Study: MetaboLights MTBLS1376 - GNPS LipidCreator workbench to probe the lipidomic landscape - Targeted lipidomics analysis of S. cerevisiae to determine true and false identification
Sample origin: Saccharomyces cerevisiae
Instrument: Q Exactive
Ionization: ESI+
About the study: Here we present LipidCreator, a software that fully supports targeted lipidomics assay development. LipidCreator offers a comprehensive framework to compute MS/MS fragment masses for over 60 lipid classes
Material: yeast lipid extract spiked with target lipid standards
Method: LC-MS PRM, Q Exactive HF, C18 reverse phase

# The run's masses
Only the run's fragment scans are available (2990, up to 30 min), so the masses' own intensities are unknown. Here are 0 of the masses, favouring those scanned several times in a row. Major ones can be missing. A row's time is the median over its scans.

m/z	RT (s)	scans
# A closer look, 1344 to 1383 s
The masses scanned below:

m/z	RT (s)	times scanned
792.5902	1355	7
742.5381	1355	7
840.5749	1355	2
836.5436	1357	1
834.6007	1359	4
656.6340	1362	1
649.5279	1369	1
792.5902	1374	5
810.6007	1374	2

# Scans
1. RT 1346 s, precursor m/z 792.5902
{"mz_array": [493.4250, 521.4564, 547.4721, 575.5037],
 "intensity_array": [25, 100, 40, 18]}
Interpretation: Best ion formula, uncertain: C46H83NO7P+. This ion alone may not settle the call. (p = 0.76).
Peak assignments:
  493.4250 C31H57O4+
  521.4564 C33H61O4+
  547.4721 C35H63O4+
  575.5037 C37H67O4+

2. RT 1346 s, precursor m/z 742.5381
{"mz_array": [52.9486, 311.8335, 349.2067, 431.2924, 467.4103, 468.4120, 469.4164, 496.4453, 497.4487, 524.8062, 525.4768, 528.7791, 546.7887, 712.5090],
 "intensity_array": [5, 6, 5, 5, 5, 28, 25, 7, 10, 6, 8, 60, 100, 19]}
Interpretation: Best ion formula, uncertain: C41H77NO8P+. The call may need more than this one scan. Much of the strong signal is not assigned to this ion.

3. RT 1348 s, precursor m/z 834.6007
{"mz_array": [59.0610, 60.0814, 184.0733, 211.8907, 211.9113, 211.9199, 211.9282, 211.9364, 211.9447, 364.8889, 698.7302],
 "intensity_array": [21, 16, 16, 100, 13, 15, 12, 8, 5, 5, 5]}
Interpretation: Best ion formula, uncertain: C48H85NO8P+. Much of the strong signal is not assigned to this ion.

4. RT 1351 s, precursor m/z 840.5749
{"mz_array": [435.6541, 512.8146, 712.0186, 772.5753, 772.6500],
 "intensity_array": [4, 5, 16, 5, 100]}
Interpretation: Best ion formula, uncertain: C46H83NO10P+. Much of the strong signal is not assigned to this ion.

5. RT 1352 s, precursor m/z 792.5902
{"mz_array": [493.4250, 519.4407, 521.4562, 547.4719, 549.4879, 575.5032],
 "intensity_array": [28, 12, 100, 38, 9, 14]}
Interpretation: Best ion formula, uncertain: C46H83NO7P+. This ion alone may not settle the call. (p = 0.57).
Peak assignments:
  493.4250 C31H57O4+
  519.4407 C33H59O4+
  521.4562 C33H61O4+
  547.4719 C35H63O4+
  549.4879 C35H65O4+
  575.5032 C37H67O4+

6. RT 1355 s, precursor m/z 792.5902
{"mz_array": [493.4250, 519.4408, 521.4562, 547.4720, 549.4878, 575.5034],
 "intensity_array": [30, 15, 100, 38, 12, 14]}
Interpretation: Best ion formula, uncertain: C46H83NO7P+. The call may need more than this one scan. (p = 0.68).
Peak assignments:
  493.4250 C31H57O4+
  519.4408 C33H59O4+
  521.4562 C33H61O4+
  547.4720 C35H63O4+
  549.4878 C35H65O4+
  575.5034 C37H67O4+

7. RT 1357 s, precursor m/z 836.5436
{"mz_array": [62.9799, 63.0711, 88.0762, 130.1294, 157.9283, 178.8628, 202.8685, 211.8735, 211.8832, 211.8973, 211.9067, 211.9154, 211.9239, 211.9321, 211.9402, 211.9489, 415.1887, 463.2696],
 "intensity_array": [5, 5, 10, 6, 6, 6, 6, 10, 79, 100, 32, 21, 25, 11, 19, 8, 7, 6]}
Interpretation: Best ion formula, uncertain: C46H79NO10P+. The call may need more than this one scan. Much of the strong signal is not assigned to this ion.

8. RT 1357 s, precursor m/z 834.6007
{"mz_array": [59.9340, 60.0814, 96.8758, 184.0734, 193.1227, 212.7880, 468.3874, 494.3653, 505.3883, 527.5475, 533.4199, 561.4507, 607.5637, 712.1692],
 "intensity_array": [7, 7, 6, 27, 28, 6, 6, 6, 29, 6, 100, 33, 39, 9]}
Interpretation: Probably PC 40:6, C48H84NO8P, as [M+H]+. (p = 0.84).
Peak assignments:
  60.0814 C3H10N+
  184.0734 C5H15NO4P+
  193.1227 C12H17O2+
  505.3883 C31H53O5+
  533.4199 C33H57O5+
  561.4507 C35H61O5+

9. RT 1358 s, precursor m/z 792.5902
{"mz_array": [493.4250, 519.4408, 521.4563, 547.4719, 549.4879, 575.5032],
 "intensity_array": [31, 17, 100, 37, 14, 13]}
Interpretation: Best ion formula, uncertain: C46H83NO7P+. This ion alone may not settle the call. (p = 0.71).
Peak assignments:
  493.4250 C31H57O4+
  519.4408 C33H59O4+
  521.4563 C33H61O4+
  547.4719 C35H63O4+
  549.4879 C35H65O4+
  575.5032 C37H67O4+

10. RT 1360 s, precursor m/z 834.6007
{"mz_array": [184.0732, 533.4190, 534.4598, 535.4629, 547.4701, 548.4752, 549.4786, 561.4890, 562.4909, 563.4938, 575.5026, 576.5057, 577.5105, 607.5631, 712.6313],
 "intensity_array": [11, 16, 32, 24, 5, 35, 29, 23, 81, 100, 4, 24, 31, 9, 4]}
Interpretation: Best ion formula, uncertain: C48H85NO8P+.

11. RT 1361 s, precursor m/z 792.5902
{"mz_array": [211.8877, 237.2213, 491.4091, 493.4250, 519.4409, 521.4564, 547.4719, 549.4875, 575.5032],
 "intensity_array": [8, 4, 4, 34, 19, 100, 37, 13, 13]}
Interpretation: Best ion formula, uncertain: C46H83NO7P+. The call may need more than this one scan. (p = 0.69).
Peak assignments:
  237.2213 C16H29O+
  491.4091 C31H55O4+
  493.4250 C31H57O4+
  519.4409 C33H59O4+
  521.4564 C33H61O4+
  547.4719 C35H63O4+
  549.4875 C35H65O4+
  575.5032 C37H67O4+

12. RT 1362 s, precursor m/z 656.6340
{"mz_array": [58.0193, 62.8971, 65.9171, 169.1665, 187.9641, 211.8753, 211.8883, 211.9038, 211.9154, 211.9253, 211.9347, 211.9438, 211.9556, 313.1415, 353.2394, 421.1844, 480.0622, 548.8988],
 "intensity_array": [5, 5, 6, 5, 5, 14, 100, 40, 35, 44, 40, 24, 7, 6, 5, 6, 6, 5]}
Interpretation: Reads as inorganic or metal-containing ion. A better scan would help confirm this. (p = 0.78)

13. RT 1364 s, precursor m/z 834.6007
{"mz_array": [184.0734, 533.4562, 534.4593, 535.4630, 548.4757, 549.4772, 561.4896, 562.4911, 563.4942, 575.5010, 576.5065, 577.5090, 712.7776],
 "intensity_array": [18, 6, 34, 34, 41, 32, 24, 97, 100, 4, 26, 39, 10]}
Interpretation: Tentatively the lipid PC 40:6 (C48H84NO8P, [M+H]+).

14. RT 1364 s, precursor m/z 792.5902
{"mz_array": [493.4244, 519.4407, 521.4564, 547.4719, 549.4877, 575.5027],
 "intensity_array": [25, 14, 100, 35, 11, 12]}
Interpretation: Best ion formula, uncertain: C46H83NO7P+. This ion alone may not settle the call. (p = 0.63).
Peak assignments:
  493.4244 C31H57O4+
  519.4407 C33H59O4+
  521.4564 C33H61O4+
  547.4719 C35H63O4+
  549.4877 C35H65O4+
  575.5027 C37H67O4+

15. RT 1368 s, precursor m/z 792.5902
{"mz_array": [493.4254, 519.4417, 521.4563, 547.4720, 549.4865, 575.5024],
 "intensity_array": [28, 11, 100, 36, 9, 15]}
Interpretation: Best ion formula, uncertain: C46H83NO7P+. This ion alone may not settle the call. (p = 0.63).
Peak assignments:
  493.4254 C31H57O4+
  519.4417 C33H59O4+
  521.4563 C33H61O4+
  547.4720 C35H63O4+
  575.5024 C37H67O4+

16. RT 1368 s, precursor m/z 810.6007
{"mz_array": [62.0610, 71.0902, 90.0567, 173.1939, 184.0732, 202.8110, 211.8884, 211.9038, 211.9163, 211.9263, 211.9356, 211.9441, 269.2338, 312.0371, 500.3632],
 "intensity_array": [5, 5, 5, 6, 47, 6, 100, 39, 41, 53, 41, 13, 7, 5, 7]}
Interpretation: The ion is C46H85NO8P+. Much of the strong signal is not assigned to this ion.

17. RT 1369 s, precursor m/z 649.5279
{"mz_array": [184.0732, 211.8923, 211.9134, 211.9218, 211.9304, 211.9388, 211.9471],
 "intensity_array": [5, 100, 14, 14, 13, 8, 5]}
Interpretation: Best ion formula, uncertain: C35H74N2O6P+. Much of the strong signal is not assigned to this ion.

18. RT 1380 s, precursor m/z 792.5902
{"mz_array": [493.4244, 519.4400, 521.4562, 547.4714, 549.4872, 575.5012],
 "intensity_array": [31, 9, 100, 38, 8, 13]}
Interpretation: Tentatively the lipid PC 38:4 (C46H84NO8P, [M+H-H2O]+). This ion alone may not settle the call. (p = 0.51).
Peak assignments:
  493.4244 C31H57O4+
  519.4400 C33H59O4+
  521.4562 C33H61O4+
  547.4714 C35H63O4+
  549.4872 C35H65O4+

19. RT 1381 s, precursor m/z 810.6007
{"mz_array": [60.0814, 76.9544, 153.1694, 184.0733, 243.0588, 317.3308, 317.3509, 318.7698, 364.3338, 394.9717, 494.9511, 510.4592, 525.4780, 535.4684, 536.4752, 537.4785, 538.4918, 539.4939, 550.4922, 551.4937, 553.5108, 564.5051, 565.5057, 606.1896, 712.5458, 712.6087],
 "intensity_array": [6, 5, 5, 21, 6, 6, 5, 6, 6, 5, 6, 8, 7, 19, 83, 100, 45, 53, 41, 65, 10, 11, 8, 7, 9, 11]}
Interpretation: Ion C46H85NO8P+, likely [M+H]+ of C46H84NO8P; structure open.

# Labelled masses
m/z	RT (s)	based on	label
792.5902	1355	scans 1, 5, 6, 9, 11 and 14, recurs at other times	tentatively C46H83NO7P+ (perhaps background, or a peak's tail)
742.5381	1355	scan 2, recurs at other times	tentatively C41H77NO8P+ (the spectrum may be mixed) (perhaps background, or a peak's tail)
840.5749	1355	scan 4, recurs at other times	tentatively C46H83NO10P+ (the spectrum may be mixed) (perhaps background, or a peak's tail)
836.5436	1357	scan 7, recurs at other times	tentatively C46H79NO10P+ (the spectrum may be mixed) (perhaps background, or a peak's tail)
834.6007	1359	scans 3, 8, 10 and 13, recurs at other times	likely PC 40:6, C48H84NO8P [M+H]+ (perhaps background, or a peak's tail)
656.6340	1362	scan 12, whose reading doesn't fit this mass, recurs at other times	unknown (perhaps background, or a peak's tail)
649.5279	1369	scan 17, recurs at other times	tentatively C35H74N2O6P+ (the spectrum may be mixed) (perhaps background, or a peak's tail)
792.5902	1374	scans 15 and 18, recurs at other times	tentatively PC 38:4, C46H84NO8P [M+H-H2O]+ (perhaps background, or a peak's tail)
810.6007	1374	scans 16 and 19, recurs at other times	probably C46H84NO8P [M+H]+ (perhaps background, or a peak's tail)